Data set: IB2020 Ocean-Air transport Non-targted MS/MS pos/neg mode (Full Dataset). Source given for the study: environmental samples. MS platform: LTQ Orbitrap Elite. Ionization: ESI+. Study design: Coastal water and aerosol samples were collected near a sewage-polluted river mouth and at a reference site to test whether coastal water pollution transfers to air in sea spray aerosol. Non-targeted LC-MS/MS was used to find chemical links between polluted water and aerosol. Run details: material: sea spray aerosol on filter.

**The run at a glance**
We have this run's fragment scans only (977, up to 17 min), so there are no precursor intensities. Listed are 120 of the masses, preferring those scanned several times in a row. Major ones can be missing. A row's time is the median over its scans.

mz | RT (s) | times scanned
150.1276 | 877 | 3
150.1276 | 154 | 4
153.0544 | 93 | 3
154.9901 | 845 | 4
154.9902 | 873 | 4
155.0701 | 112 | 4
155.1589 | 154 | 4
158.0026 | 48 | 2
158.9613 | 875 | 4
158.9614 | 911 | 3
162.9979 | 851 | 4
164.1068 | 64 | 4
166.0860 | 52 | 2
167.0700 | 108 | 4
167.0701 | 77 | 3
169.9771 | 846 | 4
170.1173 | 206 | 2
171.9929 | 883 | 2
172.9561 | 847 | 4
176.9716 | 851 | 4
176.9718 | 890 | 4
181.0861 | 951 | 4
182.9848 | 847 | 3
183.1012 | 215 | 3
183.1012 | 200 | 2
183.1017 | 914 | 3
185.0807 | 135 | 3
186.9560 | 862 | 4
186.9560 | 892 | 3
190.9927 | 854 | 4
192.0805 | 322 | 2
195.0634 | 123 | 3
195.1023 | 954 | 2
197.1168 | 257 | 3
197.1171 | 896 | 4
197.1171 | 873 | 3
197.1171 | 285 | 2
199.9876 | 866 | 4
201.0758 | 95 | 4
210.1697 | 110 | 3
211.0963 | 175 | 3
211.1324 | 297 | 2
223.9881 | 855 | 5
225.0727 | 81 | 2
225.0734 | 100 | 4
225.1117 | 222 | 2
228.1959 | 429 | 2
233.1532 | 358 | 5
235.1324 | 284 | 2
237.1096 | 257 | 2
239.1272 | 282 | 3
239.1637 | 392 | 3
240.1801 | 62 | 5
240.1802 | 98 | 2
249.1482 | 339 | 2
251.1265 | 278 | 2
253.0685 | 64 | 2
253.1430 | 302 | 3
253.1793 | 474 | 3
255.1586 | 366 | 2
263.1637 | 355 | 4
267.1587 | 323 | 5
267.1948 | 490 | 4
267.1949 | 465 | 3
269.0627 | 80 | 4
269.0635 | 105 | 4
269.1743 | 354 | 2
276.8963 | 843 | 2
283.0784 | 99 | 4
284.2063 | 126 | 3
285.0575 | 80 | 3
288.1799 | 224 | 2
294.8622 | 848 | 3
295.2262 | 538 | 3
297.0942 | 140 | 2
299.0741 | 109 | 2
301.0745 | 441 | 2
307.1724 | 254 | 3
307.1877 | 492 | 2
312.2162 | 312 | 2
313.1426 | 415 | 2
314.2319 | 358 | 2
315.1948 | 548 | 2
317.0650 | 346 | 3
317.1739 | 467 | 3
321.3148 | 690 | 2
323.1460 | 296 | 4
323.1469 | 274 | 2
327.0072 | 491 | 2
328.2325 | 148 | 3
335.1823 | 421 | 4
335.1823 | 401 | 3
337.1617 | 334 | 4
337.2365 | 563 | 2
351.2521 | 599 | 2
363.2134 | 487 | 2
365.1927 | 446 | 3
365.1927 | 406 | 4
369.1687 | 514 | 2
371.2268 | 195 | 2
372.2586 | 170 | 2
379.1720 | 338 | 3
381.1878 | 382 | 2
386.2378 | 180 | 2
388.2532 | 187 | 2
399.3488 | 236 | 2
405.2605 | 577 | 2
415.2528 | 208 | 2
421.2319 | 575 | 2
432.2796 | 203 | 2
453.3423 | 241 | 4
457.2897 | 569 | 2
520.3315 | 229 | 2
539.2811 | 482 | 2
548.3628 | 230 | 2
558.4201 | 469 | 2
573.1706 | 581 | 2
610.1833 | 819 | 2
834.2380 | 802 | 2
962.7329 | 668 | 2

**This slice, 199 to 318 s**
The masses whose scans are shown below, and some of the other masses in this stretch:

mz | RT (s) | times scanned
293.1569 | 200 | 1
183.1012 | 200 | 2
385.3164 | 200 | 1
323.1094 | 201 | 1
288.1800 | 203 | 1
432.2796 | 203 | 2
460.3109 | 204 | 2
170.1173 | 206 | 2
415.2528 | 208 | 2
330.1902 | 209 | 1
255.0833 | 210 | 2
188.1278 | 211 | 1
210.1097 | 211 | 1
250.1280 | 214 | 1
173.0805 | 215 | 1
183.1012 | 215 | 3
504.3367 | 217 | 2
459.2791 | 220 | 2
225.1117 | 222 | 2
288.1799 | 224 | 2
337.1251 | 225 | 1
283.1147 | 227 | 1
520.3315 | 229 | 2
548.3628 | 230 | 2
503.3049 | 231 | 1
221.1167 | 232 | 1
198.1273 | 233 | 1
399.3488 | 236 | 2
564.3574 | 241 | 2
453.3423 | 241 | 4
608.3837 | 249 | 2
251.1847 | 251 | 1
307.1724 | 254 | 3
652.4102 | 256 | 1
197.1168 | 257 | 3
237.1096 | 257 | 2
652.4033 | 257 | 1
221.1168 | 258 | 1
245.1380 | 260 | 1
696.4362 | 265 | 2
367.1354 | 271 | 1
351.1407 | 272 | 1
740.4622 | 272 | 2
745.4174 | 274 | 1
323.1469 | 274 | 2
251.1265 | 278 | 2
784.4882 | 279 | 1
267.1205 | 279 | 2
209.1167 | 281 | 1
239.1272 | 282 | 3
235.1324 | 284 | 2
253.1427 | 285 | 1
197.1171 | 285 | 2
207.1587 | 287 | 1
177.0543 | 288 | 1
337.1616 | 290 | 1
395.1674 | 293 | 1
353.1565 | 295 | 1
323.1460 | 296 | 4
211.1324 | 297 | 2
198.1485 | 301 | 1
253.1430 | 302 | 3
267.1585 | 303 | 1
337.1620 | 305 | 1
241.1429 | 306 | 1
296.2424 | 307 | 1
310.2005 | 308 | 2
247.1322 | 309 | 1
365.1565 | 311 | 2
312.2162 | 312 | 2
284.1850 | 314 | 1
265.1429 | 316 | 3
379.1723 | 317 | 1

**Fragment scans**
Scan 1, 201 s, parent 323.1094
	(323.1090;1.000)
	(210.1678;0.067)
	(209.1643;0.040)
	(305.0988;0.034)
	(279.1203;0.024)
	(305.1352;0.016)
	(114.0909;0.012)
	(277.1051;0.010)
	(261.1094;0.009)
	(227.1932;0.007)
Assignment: Likely formula C14H20O7 ([M+Na]+, ion C14H20NaO7+).

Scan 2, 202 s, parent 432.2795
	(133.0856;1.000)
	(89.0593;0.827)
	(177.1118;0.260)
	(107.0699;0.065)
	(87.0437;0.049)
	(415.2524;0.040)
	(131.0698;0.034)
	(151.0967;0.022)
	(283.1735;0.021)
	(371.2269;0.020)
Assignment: Likely Nonaethylene glycol, OCCOCCOCCOCCOCCOCCOCCOCCOCCO (C18H38O10, [M+NH4]+). (p = 0.88). Class: Organooxygen compounds.
Candidates for C18H38O10 [M+NH4]+, with the chance of each:
- Nonaethylene glycol, OCCOCCOCCOCCOCCOCCOCCOCCOCCO: 0.88
- not listed: 0.12
Annotated peaks:
- m/z 87.0437 C4H7O2+
- m/z 89.0593 C4H9O2+ (piece *CCOCCO)
- m/z 107.0699 C4H11O3+ (piece *OCCOCCO)
- m/z 133.0856 C6H13O3+ (piece *CCOCCOCCO)
- m/z 177.1118 C8H17O4+ (piece *CCOCCOCCOCCO)

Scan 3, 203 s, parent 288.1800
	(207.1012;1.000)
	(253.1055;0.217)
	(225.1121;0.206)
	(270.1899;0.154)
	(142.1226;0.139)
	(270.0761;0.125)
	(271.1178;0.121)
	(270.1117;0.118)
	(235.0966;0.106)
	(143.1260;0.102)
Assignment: Tentative composition C14H26NO5+. (p = 0.79).
Annotated peaks:
- m/z 142.1226 C8H16NO+ (loss of C6H10O4)
- m/z 207.1012 C12H15O3+
- m/z 225.1121 C12H17O4+

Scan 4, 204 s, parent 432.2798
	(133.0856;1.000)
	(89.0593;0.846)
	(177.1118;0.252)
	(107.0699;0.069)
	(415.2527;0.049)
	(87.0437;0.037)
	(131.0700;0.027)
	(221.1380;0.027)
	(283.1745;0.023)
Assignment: Likely Nonaethylene glycol, OCCOCCOCCOCCOCCOCCOCCOCCOCCO (C18H38O10, [M+NH4]+). (p = 0.88). Class: Organooxygen compounds.
Candidates for C18H38O10 [M+NH4]+, with the chance of each:
- Nonaethylene glycol, OCCOCCOCCOCCOCCOCCOCCOCCOCCO: 0.88
- not listed: 0.12
Annotated peaks:
- m/z 89.0593 C4H9O2+ (piece *CCOCCO)
- m/z 107.0699 C4H11O3+ (piece *OCCOCCO)
- m/z 133.0856 C6H13O3+ (piece *CCOCCOCCO)
- m/z 177.1118 C8H17O4+ (piece *CCOCCOCCOCCO)
- m/z 415.2527 C18H39O10+ (loss of NH3)

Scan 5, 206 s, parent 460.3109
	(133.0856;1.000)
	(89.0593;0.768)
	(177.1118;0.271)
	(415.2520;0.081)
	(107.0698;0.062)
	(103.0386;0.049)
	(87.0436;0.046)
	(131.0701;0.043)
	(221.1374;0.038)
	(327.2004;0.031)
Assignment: Tentatively PEG-10EO, CCOCCOCCOCCOCCOCCOCCOCCOCCOCCO (C20H42O10, [M+NH4]+). (p = 0.54). Class: Organooxygen compounds.
Candidates for C20H42O10 [M+NH4]+, with the chance of each:
- PEG-10EO, CCOCCOCCOCCOCCOCCOCCOCCOCCOCCO: 0.54
- not listed: 0.46
Annotated peaks:
- m/z 87.0436 C4H7O2+
- m/z 89.0593 C4H9O2+
- m/z 103.0386 C4H7O3+
- m/z 107.0698 C4H11O3+
- m/z 131.0701 C6H11O3+
- m/z 133.0856 C6H13O3+
- m/z 177.1118 C8H17O4+
- m/z 415.2520 C18H39O10+ (loss of C2H7N)

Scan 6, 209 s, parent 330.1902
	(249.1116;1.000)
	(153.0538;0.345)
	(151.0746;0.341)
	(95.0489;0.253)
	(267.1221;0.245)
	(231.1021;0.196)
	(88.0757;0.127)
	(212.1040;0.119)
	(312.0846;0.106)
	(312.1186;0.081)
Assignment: Tentative composition C16H28NO6+. (p = 0.85).
Annotated peaks:
- m/z 88.0757 C4H10NO+
- m/z 95.0489 C6H7O+
- m/z 151.0746 C9H11O2+ (loss of C7H17NO4)
- m/z 153.0538 C8H9O3+ (loss of C8H19NO3)
- m/z 212.1040 C11H16O4+•
- m/z 249.1116 C14H17O4+
- m/z 267.1221 C14H19O5+

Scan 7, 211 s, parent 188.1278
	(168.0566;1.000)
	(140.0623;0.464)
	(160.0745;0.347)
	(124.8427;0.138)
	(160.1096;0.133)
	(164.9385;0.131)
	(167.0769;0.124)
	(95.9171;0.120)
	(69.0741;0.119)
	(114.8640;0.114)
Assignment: Composition C9H18NO3+; not identified further. This scan alone may not settle the call.

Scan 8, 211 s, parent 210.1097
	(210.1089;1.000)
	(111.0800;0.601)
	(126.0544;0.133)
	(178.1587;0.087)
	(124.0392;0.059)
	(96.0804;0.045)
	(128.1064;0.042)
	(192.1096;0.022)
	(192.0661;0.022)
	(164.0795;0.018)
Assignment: Likely formula C9H17NO3 ([M+Na]+, ion C9H17NNaO3+). This ion alone may not settle the call. (p = 0.80).
Annotated peaks:
- m/z 96.0804 C6H10N+ (loss of C3H7NaO3)
- m/z 111.0800 C7H11O+ (loss of C2H6NNaO2)
- m/z 126.0544 C6H8NO2+
- m/z 128.1064 C7H14NO+ (loss of C2H3NaO2)
- m/z 210.1089 C9H17NNaO3+ (precursor)

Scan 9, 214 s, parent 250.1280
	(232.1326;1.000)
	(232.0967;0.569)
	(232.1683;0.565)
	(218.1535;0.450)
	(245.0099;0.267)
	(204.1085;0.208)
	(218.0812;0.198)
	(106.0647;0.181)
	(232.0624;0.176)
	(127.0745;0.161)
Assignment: Composition C10H20NO6+; not identified further. This scan alone may not settle the call.

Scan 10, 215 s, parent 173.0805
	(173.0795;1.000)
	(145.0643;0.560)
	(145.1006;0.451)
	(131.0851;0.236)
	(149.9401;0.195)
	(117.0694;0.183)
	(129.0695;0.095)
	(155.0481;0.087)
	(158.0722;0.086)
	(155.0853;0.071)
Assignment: Tentative composition C8H13O4+. This ion alone may not settle the call.

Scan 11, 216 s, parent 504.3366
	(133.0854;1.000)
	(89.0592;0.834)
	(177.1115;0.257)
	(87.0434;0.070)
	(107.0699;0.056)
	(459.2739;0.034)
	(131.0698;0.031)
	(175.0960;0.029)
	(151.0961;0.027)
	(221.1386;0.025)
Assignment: Tentatively CCOCCOCCOCCOCCOCCOCCOCCOCCOCCOCCO (C22H46O11, [M+NH4]+). (p = 0.64). Class: Organooxygen compounds.
Candidates for C22H46O11 [M+NH4]+, with the chance of each:
- CCOCCOCCOCCOCCOCCOCCOCCOCCOCCOCCO: 0.64
- OCCOCCOCCOCCOCCCCOCCOCCOCCOCCOCCO: 0.03
- not listed: 0.33
Annotated peaks:
- m/z 87.0434 C4H7O2+
- m/z 89.0592 C4H9O2+
- m/z 107.0699 C4H11O3+
- m/z 133.0854 C6H13O3+
- m/z 177.1115 C8H17O4+

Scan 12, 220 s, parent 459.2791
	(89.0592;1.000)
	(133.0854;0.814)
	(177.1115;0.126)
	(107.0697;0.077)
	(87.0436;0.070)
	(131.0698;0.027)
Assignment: Likely decaethylene glycol, OCCOCCOCCOCCOCCOCCOCCOCCOCCOCCO (C20H42O11, [M+H]+). (p = 0.72). Class: Organooxygen compounds.
Candidates for C20H42O11 [M+H]+, with the chance of each:
- decaethylene glycol, OCCOCCOCCOCCOCCOCCOCCOCCOCCOCCO: 0.72
- not listed: 0.28
Annotated peaks:
- m/z 87.0436 C4H7O2+
- m/z 89.0592 C4H9O2+ (piece *CCOCCO)
- m/z 107.0697 C4H11O3+ (piece *OCCOCCO)
- m/z 133.0854 C6H13O3+ (piece *CCOCCOCCO)
- m/z 177.1115 C8H17O4+ (piece *CCOCCOCCOCCO)

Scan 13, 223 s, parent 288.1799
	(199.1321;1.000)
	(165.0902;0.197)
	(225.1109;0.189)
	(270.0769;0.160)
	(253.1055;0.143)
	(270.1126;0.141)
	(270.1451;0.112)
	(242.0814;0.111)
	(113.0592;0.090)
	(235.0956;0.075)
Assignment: Tentative composition C14H26NO5+. (p = 0.61).
Annotated peaks:
- m/z 113.0592 C6H9O2+ (loss of C8H17NO3)
- m/z 199.1321 C11H19O3+ (loss of C3H7NO2)
- m/z 225.1109 C12H17O4+
- m/z 270.1451 C14H22O5+•

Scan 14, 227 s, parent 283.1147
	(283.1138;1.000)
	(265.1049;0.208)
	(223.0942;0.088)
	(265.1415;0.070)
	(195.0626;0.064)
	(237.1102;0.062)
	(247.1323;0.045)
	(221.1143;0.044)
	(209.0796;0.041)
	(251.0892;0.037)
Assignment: Tentative composition C12H20NaO6+.

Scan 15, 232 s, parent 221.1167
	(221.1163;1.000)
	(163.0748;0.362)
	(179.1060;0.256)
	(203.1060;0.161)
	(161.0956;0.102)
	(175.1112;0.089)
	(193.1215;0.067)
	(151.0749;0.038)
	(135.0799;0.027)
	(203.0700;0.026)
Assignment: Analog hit: Gamma-CEHC | Cc1c(O)cc2c(c1C)OC(C)(CCC(=O)O)CC2 | [M+H-H2O]+ | delta -26.0157 | -C2H2. That gives C13H17O3+. Treat the relationship as a lead only.
Annotated peaks:
- m/z 135.0799 C9H11O+ (loss of C4H6O2)
- m/z 151.0749 C9H11O2+ (loss of C4H6O)
- m/z 161.0956 C11H13O+ (loss of C2H4O2)
- m/z 163.0748 C10H11O2+ (loss of C3H6O)
- m/z 175.1112 C12H15O+ (loss of CH2O2)
- m/z 179.1060 C11H15O2+ (loss of C2H2O)
- m/z 193.1215 C12H17O2+ (loss of CO)
- m/z 203.1060 C13H15O2+ (loss of H2O)
- m/z 221.1163 C13H17O3+ (precursor)

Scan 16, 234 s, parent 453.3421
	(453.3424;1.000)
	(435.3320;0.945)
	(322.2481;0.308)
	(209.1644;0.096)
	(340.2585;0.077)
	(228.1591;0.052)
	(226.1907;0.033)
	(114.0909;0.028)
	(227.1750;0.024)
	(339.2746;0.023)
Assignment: Tentatively O=C1CCCCCNC(=O)CCCCCNC(=O)CCCCCNC(=O)CCCCCN1 (C24H44N4O4, [M+H]+). (p = 0.64). Class: Lactams.
Candidates for C24H44N4O4 [M+H]+, with the chance of each:
- O=C1CCCCCNC(=O)CCCCCNC(=O)CCCCCNC(=O)CCCCCN1: 0.64
- not listed: 0.36
Annotated peaks:
- m/z 209.1644 C12H21N2O+
- m/z 228.1591 C12H22NO3+
- m/z 322.2481 C18H32N3O2+ (loss of C6H13NO2)
- m/z 340.2585 C18H34N3O3+ (loss of C6H11NO)
- m/z 435.3320 C24H43N4O3+ (loss of H2O)
- m/z 453.3424 C24H45N4O4+ (precursor)

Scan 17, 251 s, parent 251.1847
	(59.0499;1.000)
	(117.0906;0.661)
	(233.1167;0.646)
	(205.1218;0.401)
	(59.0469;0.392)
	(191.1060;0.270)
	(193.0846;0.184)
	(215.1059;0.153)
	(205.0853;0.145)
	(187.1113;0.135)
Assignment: Likely formula C12H26O5 ([M+H]+, ion C12H27O5+).

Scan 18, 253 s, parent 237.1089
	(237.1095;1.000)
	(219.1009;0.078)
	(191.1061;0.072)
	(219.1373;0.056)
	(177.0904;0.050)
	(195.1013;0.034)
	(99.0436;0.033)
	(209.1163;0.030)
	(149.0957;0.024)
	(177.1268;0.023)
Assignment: Tentative composition C11H18NaO4+. This spectrum alone may not be enough to confirm it.

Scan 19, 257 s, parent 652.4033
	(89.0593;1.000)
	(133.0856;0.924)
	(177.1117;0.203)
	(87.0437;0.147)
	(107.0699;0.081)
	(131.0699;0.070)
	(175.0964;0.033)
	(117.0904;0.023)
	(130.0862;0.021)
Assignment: Tentative composition C35H58NO10+. This spectrum alone may not be enough to confirm it. (p = 0.74).
Annotated peaks:
- m/z 87.0437 C4H7O2+
- m/z 107.0699 C4H11O3+
- m/z 131.0699 C6H11O3+

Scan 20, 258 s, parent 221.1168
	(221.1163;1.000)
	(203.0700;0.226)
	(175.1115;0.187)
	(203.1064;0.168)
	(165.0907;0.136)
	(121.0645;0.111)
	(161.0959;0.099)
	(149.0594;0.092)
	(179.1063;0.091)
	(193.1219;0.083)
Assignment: Composition C13H17O3+; not identified further. (p = 0.99).
Annotated peaks:
- m/z 121.0645 C8H9O+ (loss of C5H8O2)
- m/z 149.0594 C9H9O2+ (loss of C4H8O)
- m/z 161.0959 C11H13O+ (loss of C2H4O2)
- m/z 165.0907 C10H13O2+ (loss of C3H4O)
- m/z 175.1115 C12H15O+ (loss of CH2O2)
- m/z 179.1063 C11H15O2+ (loss of C2H2O)
- m/z 193.1219 C12H17O2+ (loss of CO)
- m/z 203.1064 C13H15O2+ (loss of H2O)
- m/z 221.1163 C13H17O3+ (precursor)

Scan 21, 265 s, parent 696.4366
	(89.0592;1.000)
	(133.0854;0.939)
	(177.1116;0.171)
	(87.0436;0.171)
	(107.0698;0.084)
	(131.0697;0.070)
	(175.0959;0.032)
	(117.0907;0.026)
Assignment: Likely HO-PEG15-OH, OCCOCCOCCOCCOCCOCCOCCOCCOCCOCCOCCOCCOCCOCCOCCO (C30H62O16, [M+NH4]+). (p = 0.89). Class: Organooxygen compounds.
Candidates for C30H62O16 [M+NH4]+, with the chance of each:
- HO-PEG15-OH, OCCOCCOCCOCCOCCOCCOCCOCCOCCOCCOCCOCCOCCOCCOCCO: 0.89
- not listed: 0.11
Annotated peaks:
- m/z 87.0436 C4H7O2+
- m/z 89.0592 C4H9O2+ (piece *CCOCCO)
- m/z 107.0698 C4H11O3+ (piece *OCCOCCO)
- m/z 131.0697 C6H11O3+
- m/z 133.0854 C6H13O3+ (piece *CCOCCOCCO)
- m/z 177.1116 C8H17O4+ (piece *CCOCCOCCOCCO)

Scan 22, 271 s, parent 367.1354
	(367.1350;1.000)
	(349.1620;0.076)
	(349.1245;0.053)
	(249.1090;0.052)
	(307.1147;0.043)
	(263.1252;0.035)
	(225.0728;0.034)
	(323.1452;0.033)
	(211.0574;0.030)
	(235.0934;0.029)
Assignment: Likely formula C16H24O8 ([M+Na]+, ion C16H24NaO8+). (p = 0.87).
Annotated peaks:
- m/z 211.0574 C8H12NaO5+ (loss of C8H12O3)
- m/z 225.0728 C9H14NaO5+ (loss of C7H10O3)
- m/z 235.0934 C11H16NaO4+ (loss of C5H8O4)
- m/z 249.1090 C12H18NaO4+ (loss of C4H6O4)
- m/z 263.1252 C13H20NaO4+ (loss of C3H4O4)
- m/z 307.1147 C14H20NaO6+ (loss of C2H4O2)
- m/z 323.1452 C15H24NaO6+ (loss of CO2)
- m/z 349.1245 C16H22NaO7+ (loss of H2O)
- m/z 367.1350 C16H24NaO8+ (precursor)

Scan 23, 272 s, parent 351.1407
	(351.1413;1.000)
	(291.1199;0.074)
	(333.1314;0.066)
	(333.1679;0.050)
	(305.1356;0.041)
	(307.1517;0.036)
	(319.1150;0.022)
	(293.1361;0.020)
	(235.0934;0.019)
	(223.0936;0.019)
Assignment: Likely formula C16H24O7 ([M+Na]+, ion C16H24NaO7+). (p = 0.80).
Annotated peaks:
- m/z 223.0936 C10H16NaO4+ (loss of C6H8O3)
- m/z 235.0934 C11H16NaO4+ (loss of C5H8O3)
- m/z 291.1199 C14H20NaO5+ (loss of C2H4O2)
- m/z 293.1361 C14H22NaO5+ (loss of C2H2O2)
- m/z 305.1356 C15H22NaO5+ (loss of CH2O2)
- m/z 307.1517 C15H24NaO5+ (loss of CO2)
- m/z 319.1150 C15H20NaO6+ (loss of CH4O)
- m/z 351.1413 C16H24NaO7+ (precursor)

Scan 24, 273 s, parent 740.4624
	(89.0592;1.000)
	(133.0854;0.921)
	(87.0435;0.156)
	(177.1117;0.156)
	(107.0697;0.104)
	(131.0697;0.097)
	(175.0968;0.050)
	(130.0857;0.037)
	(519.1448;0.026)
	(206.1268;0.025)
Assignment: Likely HO-PEG16-OH, OCCOCCOCCOCCOCCOCCOCCOCCOCCOCCOCCOCCOCCOCCOCCOCCO (C32H66O17, [M+NH4]+). (p = 0.83). Class: Organooxygen compounds.
Candidates for C32H66O17 [M+NH4]+, with the chance of each:
- HO-PEG16-OH, OCCOCCOCCOCCOCCOCCOCCOCCOCCOCCOCCOCCOCCOCCOCCOCCO: 0.83
- not listed: 0.17
Annotated peaks:
- m/z 87.0435 C4H7O2+
- m/z 89.0592 C4H9O2+ (piece *CCOCCO)
- m/z 107.0697 C4H11O3+ (piece *OCCOCCO)
- m/z 131.0697 C6H11O3+
- m/z 133.0854 C6H13O3+ (piece *CCOCCOCCO)
- m/z 175.0968 C8H15O4+
- m/z 177.1117 C8H17O4+ (piece *CCOCCOCCOCCO)

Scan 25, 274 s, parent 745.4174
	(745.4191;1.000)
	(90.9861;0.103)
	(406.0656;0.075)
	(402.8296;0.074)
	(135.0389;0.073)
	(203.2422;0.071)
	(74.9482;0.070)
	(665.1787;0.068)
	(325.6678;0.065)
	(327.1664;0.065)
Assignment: Elutes with scan 24, and together they fit one molecule, C32H66O17, as [M+NH4]+ there and [M+Na]+ here. That would make the ion C32H66NaO17+.

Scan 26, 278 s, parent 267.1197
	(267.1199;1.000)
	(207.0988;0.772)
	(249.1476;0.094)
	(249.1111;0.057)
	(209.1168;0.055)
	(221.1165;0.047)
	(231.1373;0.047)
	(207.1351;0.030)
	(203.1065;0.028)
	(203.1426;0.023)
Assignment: Tentative composition C12H20NaO5+. This spectrum alone may not be enough to confirm it. (p = 0.64).
Annotated peaks:
- m/z 207.0988 C10H16NaO3+ (loss of C2H4O2)
- m/z 209.1168 C12H17O3+
- m/z 267.1199 C12H20NaO5+ (precursor)

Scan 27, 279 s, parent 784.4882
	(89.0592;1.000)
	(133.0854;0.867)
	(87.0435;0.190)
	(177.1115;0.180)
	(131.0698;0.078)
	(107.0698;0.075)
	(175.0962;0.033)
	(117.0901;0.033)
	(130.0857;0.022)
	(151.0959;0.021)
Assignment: Likely HO-PEG17-OH, OCCOCCOCCOCCOCCOCCOCCOCCOCCOCCOCCOCCOCCOCCOCCOCCOCCO (C34H70O18, [M+NH4]+). (p = 0.87). Class: Organooxygen compounds.
Candidates for C34H70O18 [M+NH4]+, with the chance of each:
- HO-PEG17-OH, OCCOCCOCCOCCOCCOCCOCCOCCOCCOCCOCCOCCOCCOCCOCCOCCOCCO: 0.87
- not listed: 0.13
Annotated peaks:
- m/z 87.0435 C4H7O2+
- m/z 89.0592 C4H9O2+ (piece *CCOCCO)
- m/z 107.0698 C4H11O3+ (piece *OCCOCCO)
- m/z 131.0698 C6H11O3+
- m/z 133.0854 C6H13O3+ (piece *CCOCCOCCO)
- m/z 177.1115 C8H17O4+ (piece *CCOCCOCCOCCO)

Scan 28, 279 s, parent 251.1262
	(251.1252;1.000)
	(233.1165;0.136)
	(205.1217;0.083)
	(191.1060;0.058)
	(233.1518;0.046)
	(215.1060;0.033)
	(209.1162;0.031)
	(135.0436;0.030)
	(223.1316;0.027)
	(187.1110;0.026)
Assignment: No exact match. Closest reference: Terrecyclic Acid, C=C1C(=O)CC2C3CCC(C(=O)O)C12CC3(C)C ([M+H]+ 249.1485), shifted by +1.9793 (+O -CH2). Likely C14H18O4, observed as [M+H]+. Treat the relationship as a lead only.
Annotated peaks:
- m/z 135.0436 C8H7O2+ (loss of C6H12O2)
- m/z 187.1110 C13H15O+ (loss of CH2O2 + H2O)
- m/z 191.1060 C12H15O2+ (loss of C2H4O2)
- m/z 205.1217 C13H17O2+ (loss of CH2O2)
- m/z 209.1162 C12H17O3+ (loss of C2H2O)
- m/z 215.1060 C14H15O2+ (loss of 2 H2O)
- m/z 223.1316 C13H19O3+ (loss of CO)
- m/z 233.1165 C14H17O3+ (loss of H2O)
- m/z 251.1252 C14H19O4+ (precursor)

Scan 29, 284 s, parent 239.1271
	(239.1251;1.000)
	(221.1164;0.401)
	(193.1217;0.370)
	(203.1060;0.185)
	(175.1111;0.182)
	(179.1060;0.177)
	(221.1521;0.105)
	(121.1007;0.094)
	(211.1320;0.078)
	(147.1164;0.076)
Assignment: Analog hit: artemisinin | CC1CCC2C(C)C(=O)OC3OC4(C)CCC1C32OO4 | [M+H-H2O]+ | delta -26.0157 | -C2H2. That gives C13H19O4+. The formula is firmer than the structure.
Annotated peaks:
- m/z 121.1007 C9H13+ (loss of C4H6O4)
- m/z 147.1164 C11H15+ (loss of C2H4O4)
- m/z 175.1111 C12H15O+ (loss of CH2O2 + H2O)
- m/z 179.1060 C11H15O2+ (loss of C2H4O2)
- m/z 193.1217 C12H17O2+ (loss of CH2O2)
- m/z 203.1060 C13H15O2+ (loss of 2 H2O)
- m/z 211.1320 C12H19O3+ (loss of CO)
- m/z 221.1164 C13H17O3+ (loss of H2O)
- m/z 239.1251 C13H19O4+ (precursor)

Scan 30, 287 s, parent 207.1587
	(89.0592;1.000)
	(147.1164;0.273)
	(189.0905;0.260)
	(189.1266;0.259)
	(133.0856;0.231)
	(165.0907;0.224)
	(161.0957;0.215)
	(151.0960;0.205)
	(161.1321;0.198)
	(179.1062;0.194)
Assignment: Tentatively Triethylene glycol monobutyl ether, CCCCOCCOCCOCCO (C10H22O4, [M+H]+).

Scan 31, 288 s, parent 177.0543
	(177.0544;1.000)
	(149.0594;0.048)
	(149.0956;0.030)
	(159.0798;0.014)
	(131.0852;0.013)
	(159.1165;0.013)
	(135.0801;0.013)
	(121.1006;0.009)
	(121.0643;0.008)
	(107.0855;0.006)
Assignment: Tentative composition C10H9O3+. This spectrum alone may not be enough to confirm it.

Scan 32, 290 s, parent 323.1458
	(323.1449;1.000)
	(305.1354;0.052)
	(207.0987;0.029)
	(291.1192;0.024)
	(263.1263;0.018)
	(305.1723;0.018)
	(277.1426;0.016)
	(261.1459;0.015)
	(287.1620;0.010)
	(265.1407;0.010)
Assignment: Likely formula C15H24O6 ([M+Na]+, ion C15H24NaO6+). This scan alone may not settle the call. (p = 0.83).
Annotated peaks:
- m/z 207.0987 C10H16NaO3+ (loss of C5H8O3)
- m/z 261.1459 C14H22NaO3+ (loss of CH2O3)
- m/z 263.1263 C15H19O4+
- m/z 265.1407 C13H22NaO4+ (loss of C2H2O2)
- m/z 291.1192 C14H20NaO5+ (loss of CH4O)
- m/z 305.1354 C15H22NaO5+ (loss of H2O)
- m/z 323.1449 C15H24NaO6+ (precursor)

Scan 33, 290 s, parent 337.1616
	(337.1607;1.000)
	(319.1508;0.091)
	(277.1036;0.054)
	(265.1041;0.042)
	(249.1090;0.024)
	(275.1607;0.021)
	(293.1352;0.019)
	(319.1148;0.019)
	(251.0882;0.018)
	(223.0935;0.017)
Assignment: Likely formula C16H26O6 ([M+Na]+, ion C16H26NaO6+). This scan alone may not settle the call. (p = 0.70).
Annotated peaks:
- m/z 223.0935 C10H16NaO4+ (loss of C6H10O2)
- m/z 249.1090 C12H18NaO4+ (loss of C4H8O2)
- m/z 251.0882 C11H16NaO5+ (loss of C5H10O)
- m/z 265.1041 C12H18NaO5+ (loss of C4H8O)
- m/z 275.1607 C15H24NaO3+ (loss of CH2O3)
- m/z 277.1036 C13H18NaO5+ (loss of C3H8O)
- m/z 293.1352 C14H22NaO5+ (loss of C2H4O)
- m/z 319.1508 C16H24NaO5+ (loss of H2O)
- m/z 337.1607 C16H26NaO6+ (precursor)

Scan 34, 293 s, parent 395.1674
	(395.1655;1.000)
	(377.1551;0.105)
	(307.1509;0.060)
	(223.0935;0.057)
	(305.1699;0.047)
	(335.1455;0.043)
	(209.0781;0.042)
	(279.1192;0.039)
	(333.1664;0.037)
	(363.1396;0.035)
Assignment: Likely formula C18H28O8 ([M+Na]+, ion C18H28NaO8+). (p = 0.76).
Annotated peaks:
- m/z 209.0781 C9H14NaO4+ (loss of C9H14O4)
- m/z 223.0935 C10H16NaO4+ (loss of C8H12O4)
- m/z 279.1192 C13H20NaO5+ (loss of C5H8O3)
- m/z 307.1509 C15H24NaO5+ (loss of C3H4O3)
- m/z 333.1664 C17H26NaO5+ (loss of CH2O3)
- m/z 335.1455 C16H24NaO6+ (loss of C2H4O2)
- m/z 363.1396 C17H24NaO7+ (loss of CH4O)
- m/z 377.1551 C18H26NaO7+ (loss of H2O)
- m/z 395.1655 C18H28NaO8+ (precursor)

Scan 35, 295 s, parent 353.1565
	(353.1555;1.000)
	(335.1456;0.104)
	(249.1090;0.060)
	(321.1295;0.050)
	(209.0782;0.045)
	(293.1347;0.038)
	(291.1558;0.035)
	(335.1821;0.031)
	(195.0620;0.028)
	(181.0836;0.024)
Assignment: Tentative composition C16H26NaO7+. (p = 0.56).
Annotated peaks:
- m/z 181.0836 C8H14NaO3+ (loss of C8H12O4)
- m/z 195.0620 C8H12NaO4+ (loss of C8H14O3)
- m/z 209.0782 C9H14NaO4+ (loss of C7H12O3)
- m/z 249.1090 C12H18NaO4+ (loss of C4H8O3)
- m/z 291.1558 C15H24NaO4+ (loss of CH2O3)
- m/z 293.1347 C14H22NaO5+ (loss of C2H4O2)
- m/z 321.1295 C15H22NaO6+ (loss of CH4O)
- m/z 335.1456 C16H24NaO6+ (loss of H2O)
- m/z 353.1555 C16H26NaO7+ (precursor)

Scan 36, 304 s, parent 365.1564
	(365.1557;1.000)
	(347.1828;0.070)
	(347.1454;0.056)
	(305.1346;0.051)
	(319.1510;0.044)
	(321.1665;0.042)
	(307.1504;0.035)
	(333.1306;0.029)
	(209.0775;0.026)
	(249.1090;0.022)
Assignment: Likely formula C17H26O7 ([M+Na]+, ion C17H26NaO7+). (p = 0.80).
Annotated peaks:
- m/z 209.0775 C9H14NaO4+ (loss of C8H12O3)
- m/z 249.1090 C12H18NaO4+ (loss of C5H8O3)
- m/z 305.1346 C15H22NaO5+ (loss of C2H4O2)
- m/z 307.1504 C15H24NaO5+ (loss of C2H2O2)
- m/z 319.1510 C16H24NaO5+ (loss of CH2O2)
- m/z 321.1665 C16H26NaO5+ (loss of CO2)
- m/z 333.1306 C16H22NaO6+ (loss of CH4O)
- m/z 347.1454 C17H24NaO6+ (loss of H2O)
- m/z 365.1557 C17H26NaO7+ (precursor)

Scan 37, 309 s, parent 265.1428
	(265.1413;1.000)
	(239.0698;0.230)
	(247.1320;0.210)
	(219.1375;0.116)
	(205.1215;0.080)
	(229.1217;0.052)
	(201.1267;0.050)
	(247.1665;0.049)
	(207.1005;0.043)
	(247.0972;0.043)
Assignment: Composition C15H21O4+; not identified further. (p = 1.00).
Candidates, with the chance of each:
- CC(C(=O)O)=C1CCC2(C)CCC(=O)C(C)C2C1=O as [M+H]+: 0.22
- artemisinin, CC1CCC2C(C)C(=O)OC3OC4(C)CCC1C32OO4 as [M+H-H2O]+: 0.03
- not listed: 0.75
Annotated peaks:
- m/z 201.1267 C14H17O+ (loss of CH2O2 + H2O)
- m/z 205.1215 C13H17O2+ (loss of C2H4O2)
- m/z 207.1005 C12H15O3+ (loss of C3H6O)
- m/z 219.1375 C14H19O2+ (loss of CH2O2)
- m/z 229.1217 C15H17O2+ (loss of 2 H2O)
- m/z 247.1320 C15H19O3+ (loss of H2O)
- m/z 265.1413 C15H21O4+ (precursor)

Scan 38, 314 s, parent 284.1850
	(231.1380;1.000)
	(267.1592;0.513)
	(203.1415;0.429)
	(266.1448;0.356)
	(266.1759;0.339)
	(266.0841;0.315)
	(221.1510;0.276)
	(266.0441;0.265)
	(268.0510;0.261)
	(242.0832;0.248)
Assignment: Composition C15H26NO4+; not identified further.

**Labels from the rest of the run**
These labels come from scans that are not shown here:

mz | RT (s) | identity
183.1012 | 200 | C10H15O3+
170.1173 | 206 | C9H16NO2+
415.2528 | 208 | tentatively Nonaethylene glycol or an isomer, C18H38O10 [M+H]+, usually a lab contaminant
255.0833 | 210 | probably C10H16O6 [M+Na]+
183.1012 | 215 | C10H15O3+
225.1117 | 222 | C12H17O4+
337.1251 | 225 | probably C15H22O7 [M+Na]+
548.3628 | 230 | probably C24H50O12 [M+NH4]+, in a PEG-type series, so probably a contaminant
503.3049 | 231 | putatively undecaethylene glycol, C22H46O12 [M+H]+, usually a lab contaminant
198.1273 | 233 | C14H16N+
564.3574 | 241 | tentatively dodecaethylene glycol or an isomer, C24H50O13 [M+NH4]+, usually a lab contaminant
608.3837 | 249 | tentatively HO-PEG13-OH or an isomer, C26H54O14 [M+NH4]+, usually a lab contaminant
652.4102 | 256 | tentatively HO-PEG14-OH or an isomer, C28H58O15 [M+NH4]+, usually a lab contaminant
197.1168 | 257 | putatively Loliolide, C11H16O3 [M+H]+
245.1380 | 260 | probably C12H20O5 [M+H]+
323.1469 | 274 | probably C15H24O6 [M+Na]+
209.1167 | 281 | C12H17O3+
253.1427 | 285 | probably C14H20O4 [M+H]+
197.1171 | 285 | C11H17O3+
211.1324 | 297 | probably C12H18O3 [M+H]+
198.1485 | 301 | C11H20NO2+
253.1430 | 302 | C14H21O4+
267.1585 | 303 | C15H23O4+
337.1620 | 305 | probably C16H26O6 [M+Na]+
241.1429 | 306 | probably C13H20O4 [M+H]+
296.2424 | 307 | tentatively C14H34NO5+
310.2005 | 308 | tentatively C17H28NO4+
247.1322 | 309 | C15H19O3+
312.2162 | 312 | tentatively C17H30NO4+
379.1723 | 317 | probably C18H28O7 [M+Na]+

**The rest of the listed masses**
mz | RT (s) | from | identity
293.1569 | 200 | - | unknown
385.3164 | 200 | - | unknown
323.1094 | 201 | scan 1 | probably C14H20O7 [M+Na]+
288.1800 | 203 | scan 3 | tentatively C14H26NO5+
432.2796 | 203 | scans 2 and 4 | likely Nonaethylene glycol, C18H38O10 [M+NH4]+, usually a lab contaminant
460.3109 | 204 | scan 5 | tentatively PEG-10EO, C20H42O10 [M+NH4]+, usually a lab contaminant
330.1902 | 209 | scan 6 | tentatively C16H28NO6+
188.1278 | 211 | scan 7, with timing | probably [M+H]+ of the molecule that gives 210.1097 (C9H17NO3)
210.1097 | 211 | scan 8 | probably C9H17NO3 [M+Na]+
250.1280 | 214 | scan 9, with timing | probably [M+NH4]+ of the molecule that gives 255.0833 (C10H16O6)
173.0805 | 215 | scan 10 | tentatively C8H13O4+
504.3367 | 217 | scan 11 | tentatively CCOCCOCCOCCOCCOCCOCCOCCOCCOCCOCCO, C22H46O11 [M+NH4]+, usually a lab contaminant
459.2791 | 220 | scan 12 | likely decaethylene glycol, C20H42O11 [M+H]+, usually a lab contaminant
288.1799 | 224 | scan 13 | tentatively C14H26NO5+
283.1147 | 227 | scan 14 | tentatively C12H20NaO6+
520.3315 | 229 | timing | probably [M+NH4]+ of the molecule that gives 503.3049 (putatively undecaethylene glycol), usually a lab contaminant
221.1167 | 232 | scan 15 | C13H17O3+
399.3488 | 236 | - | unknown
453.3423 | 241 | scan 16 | tentatively O=C1CCCCCNC(=O)CCCCCNC(=O)CCCCCNC(=O)CCCCCN1, C24H44N4O4 [M+H]+, usually a lab contaminant
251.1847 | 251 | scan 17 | probably C12H26O5 [M+H]+
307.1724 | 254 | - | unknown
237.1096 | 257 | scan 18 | tentatively C11H18NaO4+
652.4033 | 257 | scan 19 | tentatively C35H58NO10+
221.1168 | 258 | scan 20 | C13H17O3+
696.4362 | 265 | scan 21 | likely HO-PEG15-OH, C30H62O16 [M+NH4]+, usually a lab contaminant
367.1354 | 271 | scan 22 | probably C16H24O8 [M+Na]+
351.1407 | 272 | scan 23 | probably C16H24O7 [M+Na]+
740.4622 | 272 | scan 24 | likely HO-PEG16-OH, C32H66O17 [M+NH4]+, usually a lab contaminant
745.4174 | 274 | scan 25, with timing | probably [M+Na]+ of the molecule that gives 740.4622 (likely HO-PEG16-OH), usually a lab contaminant
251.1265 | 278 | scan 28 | probably C14H18O4 [M+H]+
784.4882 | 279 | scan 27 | likely HO-PEG17-OH, C34H70O18 [M+NH4]+, usually a lab contaminant
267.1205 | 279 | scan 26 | tentatively C12H20NaO5+
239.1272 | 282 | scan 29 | C13H19O4+
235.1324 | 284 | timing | probably [M+H-H2O]+ of the molecule that gives 253.1427 (C14H20O4)
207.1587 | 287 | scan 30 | tentatively Triethylene glycol monobutyl ether, C10H22O4 [M+H]+, usually a lab contaminant
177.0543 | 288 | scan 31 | tentatively C10H9O3+
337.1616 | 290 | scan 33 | probably C16H26O6 [M+Na]+
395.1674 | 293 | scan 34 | probably C18H28O8 [M+Na]+
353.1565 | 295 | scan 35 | tentatively C16H26NaO7+
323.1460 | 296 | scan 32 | probably C15H24O6 [M+Na]+
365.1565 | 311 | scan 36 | probably C17H26O7 [M+Na]+
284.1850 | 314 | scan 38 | probably C15H26NO4+
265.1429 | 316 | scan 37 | C15H21O4+

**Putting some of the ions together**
- At 210 s, 2 masses probably come from one molecule, C10H16O6: 255.0833 [M+Na]+ and 250.1280 [M+NH4]+.
- At 211 s, 2 masses probably come from one molecule, C9H17NO3: 210.1097 [M+Na]+ and 188.1278 [M+H]+.
- At 231 s, 2 masses probably come from one molecule, putatively undecaethylene glycol (C22H46O12), usually a lab contaminant: 503.3049 [M+H]+ and 520.3315 [M+NH4]+.
- At 272 s, 2 masses probably come from one molecule, likely HO-PEG16-OH (C32H66O17), usually a lab contaminant: 740.4622 [M+NH4]+ and 745.4174 [M+Na]+.
- At 285 s, 2 masses probably come from one molecule, C14H20O4: 253.1427 [M+H]+ and 235.1324 [M+H-H2O]+.